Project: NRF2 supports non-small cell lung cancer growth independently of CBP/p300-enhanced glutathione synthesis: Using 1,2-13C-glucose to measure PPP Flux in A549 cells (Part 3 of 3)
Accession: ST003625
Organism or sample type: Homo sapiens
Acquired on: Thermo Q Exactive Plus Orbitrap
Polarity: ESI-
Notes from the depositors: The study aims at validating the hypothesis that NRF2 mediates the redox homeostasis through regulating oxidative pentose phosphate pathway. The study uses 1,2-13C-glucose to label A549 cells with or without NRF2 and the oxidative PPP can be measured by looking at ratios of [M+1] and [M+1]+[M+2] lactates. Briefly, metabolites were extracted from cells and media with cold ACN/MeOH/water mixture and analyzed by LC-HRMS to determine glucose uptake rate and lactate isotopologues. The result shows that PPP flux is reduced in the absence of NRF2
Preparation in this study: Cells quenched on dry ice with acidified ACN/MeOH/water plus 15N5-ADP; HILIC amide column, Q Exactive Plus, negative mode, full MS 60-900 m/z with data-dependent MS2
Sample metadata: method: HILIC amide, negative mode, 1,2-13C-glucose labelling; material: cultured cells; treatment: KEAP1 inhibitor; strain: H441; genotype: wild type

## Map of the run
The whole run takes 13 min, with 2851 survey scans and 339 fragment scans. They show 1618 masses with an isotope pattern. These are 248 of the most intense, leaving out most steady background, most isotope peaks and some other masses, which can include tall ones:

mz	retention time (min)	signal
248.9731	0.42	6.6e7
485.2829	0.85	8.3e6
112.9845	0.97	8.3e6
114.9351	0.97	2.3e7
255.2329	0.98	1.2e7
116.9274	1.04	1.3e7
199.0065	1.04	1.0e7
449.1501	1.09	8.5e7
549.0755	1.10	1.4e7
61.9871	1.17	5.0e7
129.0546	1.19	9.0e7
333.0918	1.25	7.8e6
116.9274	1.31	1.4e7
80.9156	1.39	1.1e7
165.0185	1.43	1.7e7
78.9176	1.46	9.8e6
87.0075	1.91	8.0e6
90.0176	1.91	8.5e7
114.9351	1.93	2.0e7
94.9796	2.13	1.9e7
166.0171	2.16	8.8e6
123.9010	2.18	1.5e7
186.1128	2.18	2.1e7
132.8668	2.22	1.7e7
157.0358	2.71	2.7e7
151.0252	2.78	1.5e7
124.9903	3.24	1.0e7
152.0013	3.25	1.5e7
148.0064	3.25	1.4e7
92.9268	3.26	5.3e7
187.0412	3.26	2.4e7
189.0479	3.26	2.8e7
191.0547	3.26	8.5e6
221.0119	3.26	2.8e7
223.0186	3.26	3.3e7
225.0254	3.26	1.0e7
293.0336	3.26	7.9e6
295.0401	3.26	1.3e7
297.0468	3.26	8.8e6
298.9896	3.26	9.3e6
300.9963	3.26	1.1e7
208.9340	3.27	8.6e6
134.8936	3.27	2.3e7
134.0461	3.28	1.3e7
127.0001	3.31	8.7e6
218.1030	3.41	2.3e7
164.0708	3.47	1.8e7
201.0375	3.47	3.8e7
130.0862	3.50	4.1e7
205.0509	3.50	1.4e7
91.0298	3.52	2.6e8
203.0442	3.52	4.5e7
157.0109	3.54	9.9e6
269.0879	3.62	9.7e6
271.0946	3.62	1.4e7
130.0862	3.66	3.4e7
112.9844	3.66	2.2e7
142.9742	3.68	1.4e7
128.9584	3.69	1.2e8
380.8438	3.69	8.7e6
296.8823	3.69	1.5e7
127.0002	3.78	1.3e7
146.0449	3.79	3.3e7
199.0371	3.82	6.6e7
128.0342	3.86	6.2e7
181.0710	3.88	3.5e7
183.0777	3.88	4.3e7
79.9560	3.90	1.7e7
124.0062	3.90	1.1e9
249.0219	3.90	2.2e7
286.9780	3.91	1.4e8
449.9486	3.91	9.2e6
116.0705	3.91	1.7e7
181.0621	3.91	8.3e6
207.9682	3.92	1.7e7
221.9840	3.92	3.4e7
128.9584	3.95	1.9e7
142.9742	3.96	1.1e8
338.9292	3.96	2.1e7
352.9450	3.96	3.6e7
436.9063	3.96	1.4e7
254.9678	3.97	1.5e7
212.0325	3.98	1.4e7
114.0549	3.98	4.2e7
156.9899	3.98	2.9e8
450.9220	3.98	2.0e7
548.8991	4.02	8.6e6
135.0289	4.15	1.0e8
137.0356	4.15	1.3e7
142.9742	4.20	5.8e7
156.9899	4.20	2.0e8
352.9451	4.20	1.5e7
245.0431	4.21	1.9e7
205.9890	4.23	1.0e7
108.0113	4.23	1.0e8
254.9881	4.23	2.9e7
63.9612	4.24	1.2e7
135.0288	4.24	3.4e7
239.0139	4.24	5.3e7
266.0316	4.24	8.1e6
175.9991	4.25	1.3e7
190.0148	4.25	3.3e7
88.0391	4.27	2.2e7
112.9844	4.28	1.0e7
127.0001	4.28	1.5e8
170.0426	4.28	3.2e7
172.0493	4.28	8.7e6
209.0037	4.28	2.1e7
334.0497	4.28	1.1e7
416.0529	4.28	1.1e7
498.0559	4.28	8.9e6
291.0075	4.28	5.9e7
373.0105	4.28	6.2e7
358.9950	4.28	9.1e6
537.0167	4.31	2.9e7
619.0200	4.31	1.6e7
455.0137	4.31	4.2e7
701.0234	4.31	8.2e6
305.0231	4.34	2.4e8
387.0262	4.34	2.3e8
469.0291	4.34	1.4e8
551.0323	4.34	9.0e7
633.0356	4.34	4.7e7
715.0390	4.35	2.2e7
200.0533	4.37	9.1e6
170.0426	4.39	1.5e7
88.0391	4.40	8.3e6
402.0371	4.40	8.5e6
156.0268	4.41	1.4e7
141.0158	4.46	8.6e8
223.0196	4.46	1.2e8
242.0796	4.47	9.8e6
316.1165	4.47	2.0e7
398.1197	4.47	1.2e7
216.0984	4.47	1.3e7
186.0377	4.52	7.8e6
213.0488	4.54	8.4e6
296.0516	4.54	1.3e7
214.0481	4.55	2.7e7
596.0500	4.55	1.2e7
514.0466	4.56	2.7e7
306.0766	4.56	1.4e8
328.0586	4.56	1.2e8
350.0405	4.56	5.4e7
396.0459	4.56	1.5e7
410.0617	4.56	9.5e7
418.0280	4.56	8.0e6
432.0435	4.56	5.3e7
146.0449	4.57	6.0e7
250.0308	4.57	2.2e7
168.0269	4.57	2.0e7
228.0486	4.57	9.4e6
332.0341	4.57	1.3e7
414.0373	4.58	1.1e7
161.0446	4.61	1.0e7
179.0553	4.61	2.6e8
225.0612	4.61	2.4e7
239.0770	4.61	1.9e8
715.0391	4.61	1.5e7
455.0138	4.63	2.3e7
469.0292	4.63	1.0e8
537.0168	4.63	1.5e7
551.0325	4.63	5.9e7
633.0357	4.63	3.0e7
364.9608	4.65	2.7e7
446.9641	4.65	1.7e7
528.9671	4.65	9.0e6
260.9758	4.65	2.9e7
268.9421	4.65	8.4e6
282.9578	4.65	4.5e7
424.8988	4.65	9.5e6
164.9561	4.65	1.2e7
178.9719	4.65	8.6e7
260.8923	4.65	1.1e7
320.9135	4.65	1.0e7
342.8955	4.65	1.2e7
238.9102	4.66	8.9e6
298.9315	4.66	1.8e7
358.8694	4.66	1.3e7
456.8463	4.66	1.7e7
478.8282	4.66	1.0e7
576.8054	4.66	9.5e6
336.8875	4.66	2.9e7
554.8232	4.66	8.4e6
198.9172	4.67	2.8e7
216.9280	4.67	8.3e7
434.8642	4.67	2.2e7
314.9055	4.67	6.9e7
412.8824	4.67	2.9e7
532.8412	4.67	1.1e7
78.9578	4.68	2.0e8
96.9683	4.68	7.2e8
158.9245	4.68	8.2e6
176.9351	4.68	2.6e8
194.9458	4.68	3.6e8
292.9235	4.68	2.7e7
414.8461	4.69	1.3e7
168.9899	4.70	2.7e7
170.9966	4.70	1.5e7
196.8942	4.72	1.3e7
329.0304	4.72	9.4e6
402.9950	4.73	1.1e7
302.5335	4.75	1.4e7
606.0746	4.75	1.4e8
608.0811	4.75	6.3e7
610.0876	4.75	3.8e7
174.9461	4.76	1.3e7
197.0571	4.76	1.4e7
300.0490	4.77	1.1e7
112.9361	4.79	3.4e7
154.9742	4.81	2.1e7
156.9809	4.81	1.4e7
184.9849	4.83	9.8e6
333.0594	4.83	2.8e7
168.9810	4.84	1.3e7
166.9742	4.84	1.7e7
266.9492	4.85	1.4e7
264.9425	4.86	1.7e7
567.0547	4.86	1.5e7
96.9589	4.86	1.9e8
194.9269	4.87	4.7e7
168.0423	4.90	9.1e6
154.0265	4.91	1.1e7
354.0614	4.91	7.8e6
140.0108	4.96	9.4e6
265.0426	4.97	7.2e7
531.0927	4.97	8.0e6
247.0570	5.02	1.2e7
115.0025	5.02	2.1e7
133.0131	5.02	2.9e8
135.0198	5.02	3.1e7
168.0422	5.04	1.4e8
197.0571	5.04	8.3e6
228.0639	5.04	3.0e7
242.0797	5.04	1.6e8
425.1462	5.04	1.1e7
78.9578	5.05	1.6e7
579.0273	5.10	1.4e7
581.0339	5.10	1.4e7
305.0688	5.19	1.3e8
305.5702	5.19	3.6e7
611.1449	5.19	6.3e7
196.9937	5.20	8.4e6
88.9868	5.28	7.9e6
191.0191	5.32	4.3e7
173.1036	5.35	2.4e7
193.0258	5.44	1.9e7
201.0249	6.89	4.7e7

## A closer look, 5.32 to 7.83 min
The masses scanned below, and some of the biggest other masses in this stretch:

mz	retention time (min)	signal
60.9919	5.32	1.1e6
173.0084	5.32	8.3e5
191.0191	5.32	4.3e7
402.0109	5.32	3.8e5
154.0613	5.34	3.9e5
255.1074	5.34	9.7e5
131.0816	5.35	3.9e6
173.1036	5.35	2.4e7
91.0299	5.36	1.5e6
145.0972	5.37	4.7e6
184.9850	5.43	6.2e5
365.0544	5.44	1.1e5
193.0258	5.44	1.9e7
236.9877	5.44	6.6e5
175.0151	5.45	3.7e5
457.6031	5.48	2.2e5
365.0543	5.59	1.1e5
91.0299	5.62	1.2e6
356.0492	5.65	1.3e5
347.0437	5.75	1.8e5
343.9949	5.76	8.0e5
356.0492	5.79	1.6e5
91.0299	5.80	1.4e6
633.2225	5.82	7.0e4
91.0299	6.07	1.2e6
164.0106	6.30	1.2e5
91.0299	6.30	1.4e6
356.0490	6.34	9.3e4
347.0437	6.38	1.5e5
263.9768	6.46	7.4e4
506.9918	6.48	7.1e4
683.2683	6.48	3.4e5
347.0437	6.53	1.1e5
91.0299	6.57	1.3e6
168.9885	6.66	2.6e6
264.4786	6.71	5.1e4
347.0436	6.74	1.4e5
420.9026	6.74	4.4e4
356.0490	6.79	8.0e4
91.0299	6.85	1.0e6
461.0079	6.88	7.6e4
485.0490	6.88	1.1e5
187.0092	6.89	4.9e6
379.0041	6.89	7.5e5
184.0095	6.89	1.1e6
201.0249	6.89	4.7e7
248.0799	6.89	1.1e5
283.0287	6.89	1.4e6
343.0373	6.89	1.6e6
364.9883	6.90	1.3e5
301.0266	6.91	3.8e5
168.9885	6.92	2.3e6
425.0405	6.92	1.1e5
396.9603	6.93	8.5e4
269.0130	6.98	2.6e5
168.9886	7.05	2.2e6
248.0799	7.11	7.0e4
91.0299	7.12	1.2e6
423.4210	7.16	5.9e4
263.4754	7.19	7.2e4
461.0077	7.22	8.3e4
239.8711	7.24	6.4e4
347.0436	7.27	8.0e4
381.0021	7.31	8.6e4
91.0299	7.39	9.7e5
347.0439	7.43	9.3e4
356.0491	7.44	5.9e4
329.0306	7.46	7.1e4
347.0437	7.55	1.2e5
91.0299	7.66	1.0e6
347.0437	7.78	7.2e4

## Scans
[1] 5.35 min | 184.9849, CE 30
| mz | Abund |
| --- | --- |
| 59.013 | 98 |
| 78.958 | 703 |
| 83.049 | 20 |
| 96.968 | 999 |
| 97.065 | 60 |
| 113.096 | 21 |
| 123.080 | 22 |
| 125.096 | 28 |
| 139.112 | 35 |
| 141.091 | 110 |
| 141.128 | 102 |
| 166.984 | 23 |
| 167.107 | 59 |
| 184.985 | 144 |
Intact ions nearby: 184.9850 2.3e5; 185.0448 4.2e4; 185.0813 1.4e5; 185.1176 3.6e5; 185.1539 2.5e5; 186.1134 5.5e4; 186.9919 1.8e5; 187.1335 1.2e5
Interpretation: Reads as inorganic or metal-containing ion. The spectrum may be mixed.

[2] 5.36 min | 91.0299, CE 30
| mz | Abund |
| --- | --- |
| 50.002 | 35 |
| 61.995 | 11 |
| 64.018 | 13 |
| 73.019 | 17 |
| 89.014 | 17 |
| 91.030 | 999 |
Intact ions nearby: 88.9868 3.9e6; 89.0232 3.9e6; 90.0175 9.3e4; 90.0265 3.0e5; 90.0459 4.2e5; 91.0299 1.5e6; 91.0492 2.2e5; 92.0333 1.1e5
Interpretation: Likely formula C5H4N2 ([M-H]-, ion C5H3N2-). A better scan would help confirm this.
Possible structures for C5H4N2 [M-H]- (probability):
  Pyrrole-2-carbonitrile, N#Cc1ccc[nH]1 0.21
  1H-pyrrole-3-carbonitrile, N#Cc1cc[nH]c1 0.09
  none of these 0.70
Assigned peaks:
  m/z 50.002 C3N- loss of C2H3N
  m/z 64.018 C4H2N- loss of HCN
  m/z 91.030 C5H3N2- (precursor)

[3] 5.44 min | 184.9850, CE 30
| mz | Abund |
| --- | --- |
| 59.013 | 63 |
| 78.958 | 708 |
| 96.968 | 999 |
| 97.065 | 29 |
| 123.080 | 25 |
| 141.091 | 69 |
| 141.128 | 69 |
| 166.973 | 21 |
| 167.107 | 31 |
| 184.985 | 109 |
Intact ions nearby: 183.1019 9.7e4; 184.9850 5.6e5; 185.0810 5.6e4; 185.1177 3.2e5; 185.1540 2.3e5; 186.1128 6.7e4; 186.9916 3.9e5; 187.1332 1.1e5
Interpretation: Tentatively 3-phosphoglyceric acid, O=C(O)C(O)COP(=O)(O)O (C3H7O7P, [M-H]-). The spectrum may be mixed.
Possible structures for C3H7O7P [M-H]- (probability):
  3-phosphoglyceric acid, O=C(O)C(O)COP(=O)(O)O 0.57
  2-phosphoglyceric acid, O=C(O)C(CO)OP(=O)(O)O 0.22
  phosphono 2,3-dihydroxypropanoate, O=C(OP(=O)(O)O)C(O)CO 0.03
  none of these 0.18
Assigned peaks:
  m/z 59.013 C2H3O2-
  m/z 78.958 O3P-
  m/z 96.968 H2O4P- loss of C3H4O3
  m/z 184.985 C3H6O7P- (precursor)

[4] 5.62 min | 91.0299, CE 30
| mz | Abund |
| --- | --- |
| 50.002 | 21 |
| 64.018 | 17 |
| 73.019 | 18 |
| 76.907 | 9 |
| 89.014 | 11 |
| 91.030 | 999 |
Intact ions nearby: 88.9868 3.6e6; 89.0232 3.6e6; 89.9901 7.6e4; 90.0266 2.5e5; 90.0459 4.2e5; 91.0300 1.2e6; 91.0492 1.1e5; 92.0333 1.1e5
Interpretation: Ion formula C5H3N2-; adduct and structure open. A better scan would help confirm this.

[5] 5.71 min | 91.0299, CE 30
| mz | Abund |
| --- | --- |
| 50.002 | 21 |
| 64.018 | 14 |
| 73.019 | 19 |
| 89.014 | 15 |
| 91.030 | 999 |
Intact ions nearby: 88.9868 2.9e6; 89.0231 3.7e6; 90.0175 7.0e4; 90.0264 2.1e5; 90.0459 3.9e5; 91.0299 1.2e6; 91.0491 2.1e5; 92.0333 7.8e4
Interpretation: Likely formula C5H4N2 ([M-H]-, ion C5H3N2-). A better scan would help confirm this.
Possible structures for C5H4N2 [M-H]- (probability):
  Pyrrole-2-carbonitrile, N#Cc1ccc[nH]1 0.21
  1H-pyrrole-3-carbonitrile, N#Cc1cc[nH]c1 0.09
  none of these 0.70
Assigned peaks:
  m/z 50.002 C3N- loss of C2H3N
  m/z 64.018 C4H2N- loss of HCN
  m/z 91.030 C5H3N2- (precursor)

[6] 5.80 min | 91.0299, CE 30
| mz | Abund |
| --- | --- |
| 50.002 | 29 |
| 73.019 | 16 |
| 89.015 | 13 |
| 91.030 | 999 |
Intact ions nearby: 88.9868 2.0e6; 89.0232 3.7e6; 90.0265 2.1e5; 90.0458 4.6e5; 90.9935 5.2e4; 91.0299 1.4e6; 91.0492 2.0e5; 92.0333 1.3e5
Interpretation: Likely formula C5H4N2 ([M-H]-, ion C5H3N2-). A better scan would help confirm this.
Possible structures for C5H4N2 [M-H]- (probability):
  Pyrrole-2-carbonitrile, N#Cc1ccc[nH]1 0.21
  1H-pyrrole-3-carbonitrile, N#Cc1cc[nH]c1 0.09
  none of these 0.70
Assigned peaks:
  m/z 50.002 C3N- loss of C2H3N
  m/z 91.030 C5H3N2- (precursor)

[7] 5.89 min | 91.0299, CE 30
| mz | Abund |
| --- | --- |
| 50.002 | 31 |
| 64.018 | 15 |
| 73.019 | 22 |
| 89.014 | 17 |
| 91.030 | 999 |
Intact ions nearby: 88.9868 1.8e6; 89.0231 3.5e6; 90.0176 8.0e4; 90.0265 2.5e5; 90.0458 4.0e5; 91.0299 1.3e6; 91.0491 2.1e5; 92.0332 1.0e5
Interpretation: Tentative composition C5H3N2-.
Possible structures for C5H4N2 [M-H]- (probability):
  Pyrrole-2-carbonitrile, N#Cc1ccc[nH]1 0.26
  pent-2-enedinitrile, N#CC=CCC#N 0.06
  1H-pyrrole-3-carbonitrile, N#Cc1cc[nH]c1 0.05
  none of these 0.63
Assigned peaks:
  m/z 50.002 C3N- loss of C2H3N
  m/z 64.018 C4H2N- loss of HCN
  m/z 91.030 C5H3N2- (precursor)

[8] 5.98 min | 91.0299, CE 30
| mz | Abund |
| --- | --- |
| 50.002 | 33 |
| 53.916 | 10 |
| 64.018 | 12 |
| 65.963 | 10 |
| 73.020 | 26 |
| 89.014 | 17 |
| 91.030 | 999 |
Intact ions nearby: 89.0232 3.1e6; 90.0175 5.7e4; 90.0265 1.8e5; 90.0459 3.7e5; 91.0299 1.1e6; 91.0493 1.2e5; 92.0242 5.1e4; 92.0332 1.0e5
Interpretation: Ion formula C5H3N2-; adduct and structure open. A better scan would help confirm this.

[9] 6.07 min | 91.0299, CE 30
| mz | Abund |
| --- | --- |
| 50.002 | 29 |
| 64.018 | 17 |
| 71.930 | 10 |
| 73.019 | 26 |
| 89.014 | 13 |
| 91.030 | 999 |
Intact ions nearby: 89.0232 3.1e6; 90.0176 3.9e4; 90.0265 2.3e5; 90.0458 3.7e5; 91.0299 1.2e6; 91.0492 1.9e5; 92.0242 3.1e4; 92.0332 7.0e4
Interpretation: Ion formula C5H3N2-; adduct and structure open. A better scan would help confirm this.

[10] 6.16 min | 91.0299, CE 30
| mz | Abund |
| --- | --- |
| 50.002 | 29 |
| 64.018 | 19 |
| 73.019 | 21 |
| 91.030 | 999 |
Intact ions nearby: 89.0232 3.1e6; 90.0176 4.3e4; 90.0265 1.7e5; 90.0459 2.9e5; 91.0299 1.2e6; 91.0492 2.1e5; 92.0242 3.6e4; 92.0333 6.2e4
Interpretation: Likely formula C5H4N2 ([M-H]-, ion C5H3N2-). A better scan would help confirm this.
Possible structures for C5H4N2 [M-H]- (probability):
  Pyrrole-2-carbonitrile, N#Cc1ccc[nH]1 0.31
  1H-pyrrole-3-carbonitrile, N#Cc1cc[nH]c1 0.05
  pent-2-enedinitrile, N#CC=CCC#N 0.03
  none of these 0.61
Assigned peaks:
  m/z 50.002 C3N- loss of C2H3N
  m/z 64.018 C4H2N- loss of HCN
  m/z 91.030 C5H3N2- (precursor)

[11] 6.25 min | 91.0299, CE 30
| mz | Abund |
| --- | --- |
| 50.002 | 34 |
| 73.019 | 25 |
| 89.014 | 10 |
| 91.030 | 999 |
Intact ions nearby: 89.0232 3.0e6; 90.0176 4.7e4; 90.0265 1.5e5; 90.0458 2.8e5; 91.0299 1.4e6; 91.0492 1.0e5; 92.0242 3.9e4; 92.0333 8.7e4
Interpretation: Ion formula C5H3N2-; adduct and structure open. A better scan would help confirm this.

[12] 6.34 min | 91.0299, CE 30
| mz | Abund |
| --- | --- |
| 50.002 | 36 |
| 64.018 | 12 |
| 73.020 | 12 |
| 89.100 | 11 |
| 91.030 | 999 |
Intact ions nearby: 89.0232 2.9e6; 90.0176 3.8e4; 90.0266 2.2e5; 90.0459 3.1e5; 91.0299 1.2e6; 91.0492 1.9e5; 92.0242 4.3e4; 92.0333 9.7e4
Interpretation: Likely formula C5H4N2 ([M-H]-, ion C5H3N2-). A better scan would help confirm this.
Possible structures for C5H4N2 [M-H]- (probability):
  Pyrrole-2-carbonitrile, N#Cc1ccc[nH]1 0.21
  1H-pyrrole-3-carbonitrile, N#Cc1cc[nH]c1 0.09
  none of these 0.70
Assigned peaks:
  m/z 50.002 C3N- loss of C2H3N
  m/z 64.018 C4H2N- loss of HCN
  m/z 91.030 C5H3N2- (precursor)

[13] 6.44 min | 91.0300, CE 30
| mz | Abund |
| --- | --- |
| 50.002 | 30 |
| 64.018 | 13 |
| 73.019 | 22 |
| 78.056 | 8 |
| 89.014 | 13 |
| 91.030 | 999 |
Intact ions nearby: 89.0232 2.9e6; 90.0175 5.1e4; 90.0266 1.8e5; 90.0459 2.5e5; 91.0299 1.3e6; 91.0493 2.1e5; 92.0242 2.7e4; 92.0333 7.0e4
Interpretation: Tentative composition C5H3N2-.

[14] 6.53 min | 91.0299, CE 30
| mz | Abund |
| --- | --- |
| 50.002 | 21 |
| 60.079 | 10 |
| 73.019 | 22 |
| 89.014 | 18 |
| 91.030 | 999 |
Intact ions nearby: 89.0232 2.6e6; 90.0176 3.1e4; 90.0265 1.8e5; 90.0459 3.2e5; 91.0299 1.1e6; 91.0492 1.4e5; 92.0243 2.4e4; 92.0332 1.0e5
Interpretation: Tentative composition C5H3N2-. A better scan would help confirm this.

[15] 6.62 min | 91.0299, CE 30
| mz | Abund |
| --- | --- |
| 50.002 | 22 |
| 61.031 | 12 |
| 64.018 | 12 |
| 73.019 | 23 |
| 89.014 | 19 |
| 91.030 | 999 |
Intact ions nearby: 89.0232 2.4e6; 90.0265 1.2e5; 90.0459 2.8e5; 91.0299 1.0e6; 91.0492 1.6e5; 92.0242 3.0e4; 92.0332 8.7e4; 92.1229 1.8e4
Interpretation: Ion formula C5H3N2-; adduct and structure open. A better scan would help confirm this.

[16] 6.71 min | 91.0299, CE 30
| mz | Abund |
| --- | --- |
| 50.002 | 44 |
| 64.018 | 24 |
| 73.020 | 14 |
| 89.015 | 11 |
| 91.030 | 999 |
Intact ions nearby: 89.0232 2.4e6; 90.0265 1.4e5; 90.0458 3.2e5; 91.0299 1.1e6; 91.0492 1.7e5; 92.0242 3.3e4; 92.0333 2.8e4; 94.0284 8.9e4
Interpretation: Tentative composition C5H3N2-.
Possible structures for C5H4N2 [M-H]- (probability):
  Pyrrole-2-carbonitrile, N#Cc1ccc[nH]1 0.26
  pent-2-enedinitrile, N#CC=CCC#N 0.06
  1H-pyrrole-3-carbonitrile, N#Cc1cc[nH]c1 0.05
  none of these 0.63
Assigned peaks:
  m/z 50.002 C3N- loss of C2H3N
  m/z 64.018 C4H2N- loss of HCN
  m/z 91.030 C5H3N2- (precursor)

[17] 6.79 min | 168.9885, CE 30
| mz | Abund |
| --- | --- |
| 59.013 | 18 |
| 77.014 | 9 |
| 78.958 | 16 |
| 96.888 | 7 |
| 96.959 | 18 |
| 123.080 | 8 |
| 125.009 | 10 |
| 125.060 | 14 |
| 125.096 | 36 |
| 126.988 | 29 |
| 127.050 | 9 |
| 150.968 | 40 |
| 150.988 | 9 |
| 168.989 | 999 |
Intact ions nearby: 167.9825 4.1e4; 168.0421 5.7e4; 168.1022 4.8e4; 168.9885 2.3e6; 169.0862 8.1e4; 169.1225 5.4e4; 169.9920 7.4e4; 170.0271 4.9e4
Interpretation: Reads as inorganic or metal-containing ion. A better scan would help confirm this.

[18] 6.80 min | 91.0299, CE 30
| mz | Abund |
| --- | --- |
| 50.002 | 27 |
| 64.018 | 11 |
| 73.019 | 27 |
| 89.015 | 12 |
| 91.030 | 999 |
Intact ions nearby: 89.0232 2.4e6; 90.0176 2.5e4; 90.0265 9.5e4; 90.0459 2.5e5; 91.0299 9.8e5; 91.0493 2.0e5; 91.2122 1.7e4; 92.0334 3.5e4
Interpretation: Likely formula C5H4N2 ([M-H]-, ion C5H3N2-). A better scan would help confirm this.
Possible structures for C5H4N2 [M-H]- (probability):
  Pyrrole-2-carbonitrile, N#Cc1ccc[nH]1 0.17
  1H-pyrrole-3-carbonitrile, N#Cc1cc[nH]c1 0.04
  pent-2-enedinitrile, N#CC=CCC#N 0.04
  none of these 0.75
Assigned peaks:
  m/z 50.002 C3N- loss of C2H3N
  m/z 64.018 C4H2N- loss of HCN
  m/z 91.030 C5H3N2- (precursor)

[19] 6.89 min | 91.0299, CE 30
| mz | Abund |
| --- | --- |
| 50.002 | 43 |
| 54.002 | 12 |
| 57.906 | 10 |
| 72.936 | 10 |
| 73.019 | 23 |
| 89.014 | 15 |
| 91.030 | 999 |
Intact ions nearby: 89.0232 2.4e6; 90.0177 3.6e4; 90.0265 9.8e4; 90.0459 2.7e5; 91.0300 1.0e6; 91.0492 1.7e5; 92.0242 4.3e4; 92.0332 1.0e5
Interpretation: Ion formula C5H3N2-; adduct and structure open. A better scan would help confirm this.

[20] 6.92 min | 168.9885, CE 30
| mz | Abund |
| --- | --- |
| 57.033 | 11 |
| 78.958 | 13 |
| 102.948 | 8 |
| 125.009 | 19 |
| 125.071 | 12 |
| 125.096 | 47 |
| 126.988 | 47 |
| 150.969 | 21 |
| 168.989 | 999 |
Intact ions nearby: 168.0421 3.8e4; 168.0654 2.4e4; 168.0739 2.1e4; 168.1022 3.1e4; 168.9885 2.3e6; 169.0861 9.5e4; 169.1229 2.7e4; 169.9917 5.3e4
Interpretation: Reads as inorganic or metal-containing ion. A better scan would help confirm this.

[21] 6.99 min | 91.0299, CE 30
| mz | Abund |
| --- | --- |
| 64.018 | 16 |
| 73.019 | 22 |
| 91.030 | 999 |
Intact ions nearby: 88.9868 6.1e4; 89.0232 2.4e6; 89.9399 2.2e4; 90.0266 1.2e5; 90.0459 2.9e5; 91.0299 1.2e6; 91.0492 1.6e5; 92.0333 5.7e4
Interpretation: Ion formula C5H3N2-; adduct and structure open. A better scan would help confirm this.

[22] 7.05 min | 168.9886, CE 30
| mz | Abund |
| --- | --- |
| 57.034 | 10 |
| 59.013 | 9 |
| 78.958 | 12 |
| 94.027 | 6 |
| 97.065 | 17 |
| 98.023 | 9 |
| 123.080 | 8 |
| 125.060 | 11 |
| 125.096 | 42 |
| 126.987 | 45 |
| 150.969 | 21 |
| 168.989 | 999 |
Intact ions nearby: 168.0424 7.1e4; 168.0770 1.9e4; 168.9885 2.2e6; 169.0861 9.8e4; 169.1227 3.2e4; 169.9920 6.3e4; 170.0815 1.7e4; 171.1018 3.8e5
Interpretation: Reads as inorganic or metal-containing ion. A better scan would help confirm this.

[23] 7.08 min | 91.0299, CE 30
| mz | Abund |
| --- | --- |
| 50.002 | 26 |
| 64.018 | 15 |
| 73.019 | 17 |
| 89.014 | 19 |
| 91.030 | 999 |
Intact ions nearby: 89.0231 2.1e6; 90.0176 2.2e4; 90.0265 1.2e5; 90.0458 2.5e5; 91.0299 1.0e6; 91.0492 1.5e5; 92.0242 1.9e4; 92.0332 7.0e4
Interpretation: Tentative composition C5H3N2-.
Possible structures for C5H4N2 [M-H]- (probability):
  Pyrrole-2-carbonitrile, N#Cc1ccc[nH]1 0.26
  pent-2-enedinitrile, N#CC=CCC#N 0.06
  1H-pyrrole-3-carbonitrile, N#Cc1cc[nH]c1 0.05
  none of these 0.63
Assigned peaks:
  m/z 50.002 C3N- loss of C2H3N
  m/z 64.018 C4H2N- loss of HCN
  m/z 91.030 C5H3N2- (precursor)

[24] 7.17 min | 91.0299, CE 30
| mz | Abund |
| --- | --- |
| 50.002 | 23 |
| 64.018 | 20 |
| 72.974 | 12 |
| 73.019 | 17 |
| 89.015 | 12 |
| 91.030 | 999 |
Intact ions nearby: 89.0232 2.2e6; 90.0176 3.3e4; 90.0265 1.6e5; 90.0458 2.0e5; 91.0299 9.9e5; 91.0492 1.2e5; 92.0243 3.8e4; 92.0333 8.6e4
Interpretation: Likely formula C5H4N2 ([M-H]-, ion C5H3N2-). A better scan would help confirm this.
Possible structures for C5H4N2 [M-H]- (probability):
  Pyrrole-2-carbonitrile, N#Cc1ccc[nH]1 0.31
  1H-pyrrole-3-carbonitrile, N#Cc1cc[nH]c1 0.05
  pent-2-enedinitrile, N#CC=CCC#N 0.03
  none of these 0.61
Assigned peaks:
  m/z 50.002 C3N- loss of C2H3N
  m/z 64.018 C4H2N- loss of HCN
  m/z 91.030 C5H3N2- (precursor)

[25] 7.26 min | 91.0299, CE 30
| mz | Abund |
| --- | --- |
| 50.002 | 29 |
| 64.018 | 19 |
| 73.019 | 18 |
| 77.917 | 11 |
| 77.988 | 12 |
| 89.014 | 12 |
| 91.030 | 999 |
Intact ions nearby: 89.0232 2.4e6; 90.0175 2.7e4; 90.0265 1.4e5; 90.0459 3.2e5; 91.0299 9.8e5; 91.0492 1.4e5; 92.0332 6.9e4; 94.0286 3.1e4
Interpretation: Tentative composition C5H3N2-.

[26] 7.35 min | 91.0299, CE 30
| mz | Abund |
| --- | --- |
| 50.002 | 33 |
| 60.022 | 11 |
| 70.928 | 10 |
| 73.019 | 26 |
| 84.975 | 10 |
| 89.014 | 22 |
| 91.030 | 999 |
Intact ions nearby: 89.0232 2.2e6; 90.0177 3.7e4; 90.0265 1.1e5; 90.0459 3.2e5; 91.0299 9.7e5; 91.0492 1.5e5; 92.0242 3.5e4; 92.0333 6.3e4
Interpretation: Ion formula C5H3N2-; adduct and structure open. A better scan would help confirm this.

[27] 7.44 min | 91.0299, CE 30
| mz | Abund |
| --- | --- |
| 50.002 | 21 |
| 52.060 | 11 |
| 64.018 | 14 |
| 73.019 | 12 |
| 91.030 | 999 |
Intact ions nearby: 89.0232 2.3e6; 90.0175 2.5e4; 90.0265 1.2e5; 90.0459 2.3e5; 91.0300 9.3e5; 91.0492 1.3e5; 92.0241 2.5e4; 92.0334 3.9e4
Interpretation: Likely formula C5H4N2 ([M-H]-, ion C5H3N2-). A better scan would help confirm this.
Possible structures for C5H4N2 [M-H]- (probability):
  Pyrrole-2-carbonitrile, N#Cc1ccc[nH]1 0.31
  1H-pyrrole-3-carbonitrile, N#Cc1cc[nH]c1 0.05
  pent-2-enedinitrile, N#CC=CCC#N 0.03
  none of these 0.61
Assigned peaks:
  m/z 50.002 C3N- loss of C2H3N
  m/z 64.018 C4H2N- loss of HCN
  m/z 91.030 C5H3N2- (precursor)

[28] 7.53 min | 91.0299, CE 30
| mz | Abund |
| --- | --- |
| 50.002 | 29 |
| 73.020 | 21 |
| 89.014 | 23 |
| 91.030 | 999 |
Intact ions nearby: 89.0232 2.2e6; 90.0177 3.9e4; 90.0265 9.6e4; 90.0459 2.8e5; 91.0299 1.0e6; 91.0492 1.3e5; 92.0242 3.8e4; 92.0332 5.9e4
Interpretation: Ion formula C5H3N2-; adduct and structure open. A better scan would help confirm this.

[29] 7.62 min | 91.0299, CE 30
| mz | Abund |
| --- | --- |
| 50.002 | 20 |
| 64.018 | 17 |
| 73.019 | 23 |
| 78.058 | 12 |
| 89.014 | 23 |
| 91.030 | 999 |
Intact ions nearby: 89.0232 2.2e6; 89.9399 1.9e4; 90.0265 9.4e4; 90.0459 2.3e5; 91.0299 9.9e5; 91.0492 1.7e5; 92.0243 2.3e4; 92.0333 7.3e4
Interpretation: Ion formula C5H3N2-; adduct and structure open. A better scan would help confirm this.

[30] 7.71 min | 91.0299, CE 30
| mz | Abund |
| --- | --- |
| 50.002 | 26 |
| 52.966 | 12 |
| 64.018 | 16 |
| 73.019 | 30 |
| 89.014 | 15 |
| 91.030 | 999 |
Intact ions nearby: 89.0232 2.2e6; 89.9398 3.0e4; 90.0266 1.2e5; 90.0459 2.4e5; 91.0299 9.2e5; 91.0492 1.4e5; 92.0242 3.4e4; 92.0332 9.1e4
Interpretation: Ion formula C5H3N2-; adduct and structure open. A better scan would help confirm this.

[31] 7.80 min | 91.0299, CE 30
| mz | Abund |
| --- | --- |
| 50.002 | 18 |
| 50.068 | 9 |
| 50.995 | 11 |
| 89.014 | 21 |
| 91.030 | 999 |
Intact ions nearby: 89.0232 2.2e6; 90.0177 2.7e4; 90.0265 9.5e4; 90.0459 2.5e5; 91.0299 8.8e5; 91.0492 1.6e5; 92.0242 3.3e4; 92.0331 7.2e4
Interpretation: Tentative composition C5H3N2-.

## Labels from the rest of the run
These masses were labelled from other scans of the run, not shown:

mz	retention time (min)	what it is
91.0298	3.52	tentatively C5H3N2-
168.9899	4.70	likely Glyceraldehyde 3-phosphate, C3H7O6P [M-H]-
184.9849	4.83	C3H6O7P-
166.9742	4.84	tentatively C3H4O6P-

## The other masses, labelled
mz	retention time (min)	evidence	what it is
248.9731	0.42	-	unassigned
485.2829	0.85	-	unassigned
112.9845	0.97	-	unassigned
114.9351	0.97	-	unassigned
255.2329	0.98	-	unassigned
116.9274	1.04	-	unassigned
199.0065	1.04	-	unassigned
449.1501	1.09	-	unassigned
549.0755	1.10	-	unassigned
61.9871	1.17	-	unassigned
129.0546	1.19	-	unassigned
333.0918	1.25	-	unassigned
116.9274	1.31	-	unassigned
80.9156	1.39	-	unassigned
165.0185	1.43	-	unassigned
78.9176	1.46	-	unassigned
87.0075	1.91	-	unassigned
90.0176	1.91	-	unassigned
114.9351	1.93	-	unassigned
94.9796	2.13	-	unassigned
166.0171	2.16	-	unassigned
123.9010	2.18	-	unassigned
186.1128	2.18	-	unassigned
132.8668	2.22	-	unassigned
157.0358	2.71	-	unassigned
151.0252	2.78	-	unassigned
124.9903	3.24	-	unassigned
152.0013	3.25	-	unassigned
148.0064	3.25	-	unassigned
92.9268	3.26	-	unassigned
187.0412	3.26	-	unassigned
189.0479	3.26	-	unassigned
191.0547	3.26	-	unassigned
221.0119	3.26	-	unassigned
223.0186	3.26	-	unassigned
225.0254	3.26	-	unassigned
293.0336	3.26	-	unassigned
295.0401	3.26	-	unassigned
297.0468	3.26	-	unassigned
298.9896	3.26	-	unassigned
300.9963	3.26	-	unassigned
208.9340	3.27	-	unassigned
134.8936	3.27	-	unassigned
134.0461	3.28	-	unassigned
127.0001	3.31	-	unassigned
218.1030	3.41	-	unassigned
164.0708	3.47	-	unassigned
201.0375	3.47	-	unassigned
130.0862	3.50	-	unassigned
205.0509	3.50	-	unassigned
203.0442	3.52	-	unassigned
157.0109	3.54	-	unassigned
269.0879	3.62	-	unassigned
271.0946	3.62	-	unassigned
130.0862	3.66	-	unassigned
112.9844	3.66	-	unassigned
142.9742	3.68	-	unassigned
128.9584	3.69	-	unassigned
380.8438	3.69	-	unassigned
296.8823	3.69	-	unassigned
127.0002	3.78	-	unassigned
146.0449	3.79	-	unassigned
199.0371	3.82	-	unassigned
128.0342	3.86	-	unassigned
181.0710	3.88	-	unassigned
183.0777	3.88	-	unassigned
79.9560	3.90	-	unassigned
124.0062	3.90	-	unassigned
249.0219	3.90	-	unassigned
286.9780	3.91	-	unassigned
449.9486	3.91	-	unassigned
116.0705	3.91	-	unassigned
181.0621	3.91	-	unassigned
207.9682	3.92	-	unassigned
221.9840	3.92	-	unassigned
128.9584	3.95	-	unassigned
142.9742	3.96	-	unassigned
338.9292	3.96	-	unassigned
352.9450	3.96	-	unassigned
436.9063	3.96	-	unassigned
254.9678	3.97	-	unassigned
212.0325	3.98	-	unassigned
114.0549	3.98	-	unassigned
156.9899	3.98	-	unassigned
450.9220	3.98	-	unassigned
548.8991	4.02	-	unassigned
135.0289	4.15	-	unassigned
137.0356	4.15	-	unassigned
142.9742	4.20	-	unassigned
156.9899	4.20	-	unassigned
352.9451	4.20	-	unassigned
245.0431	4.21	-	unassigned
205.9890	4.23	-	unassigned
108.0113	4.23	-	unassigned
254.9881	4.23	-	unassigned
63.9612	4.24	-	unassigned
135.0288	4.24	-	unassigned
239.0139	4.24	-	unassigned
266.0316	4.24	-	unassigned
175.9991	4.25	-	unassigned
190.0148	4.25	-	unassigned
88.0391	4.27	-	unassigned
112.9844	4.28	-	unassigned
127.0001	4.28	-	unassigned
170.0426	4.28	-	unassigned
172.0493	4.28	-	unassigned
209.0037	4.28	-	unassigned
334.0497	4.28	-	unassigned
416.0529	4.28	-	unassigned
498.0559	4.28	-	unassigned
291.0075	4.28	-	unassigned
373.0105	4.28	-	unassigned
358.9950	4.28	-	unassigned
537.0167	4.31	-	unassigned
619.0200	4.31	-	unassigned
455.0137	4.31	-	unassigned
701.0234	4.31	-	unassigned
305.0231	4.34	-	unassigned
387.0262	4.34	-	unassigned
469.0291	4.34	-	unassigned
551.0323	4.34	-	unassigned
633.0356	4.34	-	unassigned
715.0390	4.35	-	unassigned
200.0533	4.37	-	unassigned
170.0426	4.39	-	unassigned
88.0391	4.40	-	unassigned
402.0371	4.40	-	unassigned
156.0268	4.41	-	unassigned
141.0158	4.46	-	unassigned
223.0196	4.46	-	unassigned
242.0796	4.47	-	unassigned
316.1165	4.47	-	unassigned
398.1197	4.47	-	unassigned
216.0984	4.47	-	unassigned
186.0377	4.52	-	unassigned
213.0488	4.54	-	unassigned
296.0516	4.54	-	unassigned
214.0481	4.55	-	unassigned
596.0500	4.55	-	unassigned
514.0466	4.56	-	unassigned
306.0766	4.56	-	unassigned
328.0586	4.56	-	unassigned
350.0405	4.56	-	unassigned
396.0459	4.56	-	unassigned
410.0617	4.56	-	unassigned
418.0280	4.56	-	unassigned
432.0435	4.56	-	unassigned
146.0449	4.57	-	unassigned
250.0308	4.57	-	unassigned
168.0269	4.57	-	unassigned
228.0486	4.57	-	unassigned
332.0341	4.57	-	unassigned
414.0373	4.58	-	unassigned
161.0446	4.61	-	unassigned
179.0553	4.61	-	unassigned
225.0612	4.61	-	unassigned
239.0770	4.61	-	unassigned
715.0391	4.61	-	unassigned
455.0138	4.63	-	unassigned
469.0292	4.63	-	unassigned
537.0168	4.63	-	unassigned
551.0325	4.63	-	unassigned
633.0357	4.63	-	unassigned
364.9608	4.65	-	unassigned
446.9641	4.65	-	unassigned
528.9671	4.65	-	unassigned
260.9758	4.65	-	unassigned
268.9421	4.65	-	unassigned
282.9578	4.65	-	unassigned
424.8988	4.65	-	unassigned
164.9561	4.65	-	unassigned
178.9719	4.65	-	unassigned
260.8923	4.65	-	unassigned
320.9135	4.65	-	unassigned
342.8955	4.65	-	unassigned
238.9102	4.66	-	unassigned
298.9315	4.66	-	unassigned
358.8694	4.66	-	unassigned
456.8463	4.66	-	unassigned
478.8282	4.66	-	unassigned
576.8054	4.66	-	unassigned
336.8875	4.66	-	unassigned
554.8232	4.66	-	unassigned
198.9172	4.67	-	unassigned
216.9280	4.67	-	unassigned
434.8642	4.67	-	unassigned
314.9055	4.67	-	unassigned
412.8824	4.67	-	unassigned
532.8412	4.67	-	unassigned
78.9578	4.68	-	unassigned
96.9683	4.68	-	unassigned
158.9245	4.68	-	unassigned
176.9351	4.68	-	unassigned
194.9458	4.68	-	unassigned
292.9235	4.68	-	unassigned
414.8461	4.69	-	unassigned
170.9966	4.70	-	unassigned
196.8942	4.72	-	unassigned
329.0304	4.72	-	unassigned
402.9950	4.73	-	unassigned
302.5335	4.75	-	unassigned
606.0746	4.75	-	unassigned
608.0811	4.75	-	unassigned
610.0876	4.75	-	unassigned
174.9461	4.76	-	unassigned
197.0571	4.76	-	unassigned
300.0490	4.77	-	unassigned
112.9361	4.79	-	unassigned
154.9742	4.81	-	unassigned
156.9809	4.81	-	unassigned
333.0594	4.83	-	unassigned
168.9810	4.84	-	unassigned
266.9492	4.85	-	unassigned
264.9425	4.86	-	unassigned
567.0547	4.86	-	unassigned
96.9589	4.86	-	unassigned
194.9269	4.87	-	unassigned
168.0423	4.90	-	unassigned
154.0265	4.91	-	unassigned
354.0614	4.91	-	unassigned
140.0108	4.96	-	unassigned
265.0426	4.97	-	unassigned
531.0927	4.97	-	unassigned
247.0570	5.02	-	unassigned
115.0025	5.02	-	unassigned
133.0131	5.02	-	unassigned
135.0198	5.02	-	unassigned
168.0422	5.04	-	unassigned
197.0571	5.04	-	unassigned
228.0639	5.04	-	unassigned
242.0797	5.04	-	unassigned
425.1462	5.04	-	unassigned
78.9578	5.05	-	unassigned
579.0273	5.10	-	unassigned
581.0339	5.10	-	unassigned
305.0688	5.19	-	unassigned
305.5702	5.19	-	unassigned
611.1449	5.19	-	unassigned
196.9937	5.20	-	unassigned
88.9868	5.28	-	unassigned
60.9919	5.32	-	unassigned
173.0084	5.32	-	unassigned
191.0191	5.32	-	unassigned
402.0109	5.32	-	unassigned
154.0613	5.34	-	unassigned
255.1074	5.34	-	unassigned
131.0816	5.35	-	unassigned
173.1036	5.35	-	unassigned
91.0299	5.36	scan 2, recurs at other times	probably C5H4N2 [M-H]- (perhaps background, or a peak's tail)
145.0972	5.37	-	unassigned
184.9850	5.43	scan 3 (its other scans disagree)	tentatively 3-phosphoglyceric acid, C3H7O7P [M-H]- (the spectrum may be mixed)
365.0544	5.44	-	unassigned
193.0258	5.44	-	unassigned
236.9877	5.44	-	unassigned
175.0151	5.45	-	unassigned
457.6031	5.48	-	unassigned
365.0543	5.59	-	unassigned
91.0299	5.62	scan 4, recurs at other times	probably C5H3N2- (perhaps background, or a peak's tail)
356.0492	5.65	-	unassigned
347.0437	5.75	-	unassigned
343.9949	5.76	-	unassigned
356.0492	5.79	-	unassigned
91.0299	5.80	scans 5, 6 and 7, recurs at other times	probably C5H4N2 [M-H]- (perhaps background, or a peak's tail)
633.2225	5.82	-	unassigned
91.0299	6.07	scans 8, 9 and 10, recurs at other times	probably C5H4N2 [M-H]- (perhaps background, or a peak's tail)
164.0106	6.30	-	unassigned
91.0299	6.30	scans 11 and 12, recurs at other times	probably C5H4N2 [M-H]- (perhaps background, or a peak's tail)
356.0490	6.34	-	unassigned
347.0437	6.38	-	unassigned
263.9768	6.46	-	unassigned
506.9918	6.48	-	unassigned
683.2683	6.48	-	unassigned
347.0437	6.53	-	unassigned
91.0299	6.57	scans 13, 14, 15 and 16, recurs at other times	tentatively C5H3N2- (perhaps background, or a peak's tail)
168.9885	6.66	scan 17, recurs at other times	probably an inorganic or metal-containing ion (perhaps background, or a peak's tail)
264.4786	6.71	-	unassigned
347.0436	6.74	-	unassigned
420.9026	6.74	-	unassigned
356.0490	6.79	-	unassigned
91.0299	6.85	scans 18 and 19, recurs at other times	probably C5H4N2 [M-H]- (perhaps background, or a peak's tail)
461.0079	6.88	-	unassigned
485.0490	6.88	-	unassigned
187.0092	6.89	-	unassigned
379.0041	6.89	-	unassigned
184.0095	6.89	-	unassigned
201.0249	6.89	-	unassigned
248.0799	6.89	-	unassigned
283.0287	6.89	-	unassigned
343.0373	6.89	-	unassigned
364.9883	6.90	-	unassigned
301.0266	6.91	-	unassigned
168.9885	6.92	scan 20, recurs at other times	probably an inorganic or metal-containing ion (perhaps background, or a peak's tail)
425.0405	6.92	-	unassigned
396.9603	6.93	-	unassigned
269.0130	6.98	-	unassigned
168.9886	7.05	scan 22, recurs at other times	probably an inorganic or metal-containing ion (perhaps background, or a peak's tail)
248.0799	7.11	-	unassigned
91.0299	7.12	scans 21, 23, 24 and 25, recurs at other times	probably C5H4N2 [M-H]- (perhaps background, or a peak's tail)
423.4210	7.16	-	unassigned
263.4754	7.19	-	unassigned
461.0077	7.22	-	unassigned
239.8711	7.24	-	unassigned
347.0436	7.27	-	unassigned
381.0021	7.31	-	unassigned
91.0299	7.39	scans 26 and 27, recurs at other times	probably C5H4N2 [M-H]- (perhaps background, or a peak's tail)
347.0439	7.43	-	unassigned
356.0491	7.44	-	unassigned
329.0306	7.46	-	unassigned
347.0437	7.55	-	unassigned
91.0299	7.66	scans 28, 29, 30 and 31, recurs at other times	probably C5H3N2- (perhaps background, or a peak's tail)
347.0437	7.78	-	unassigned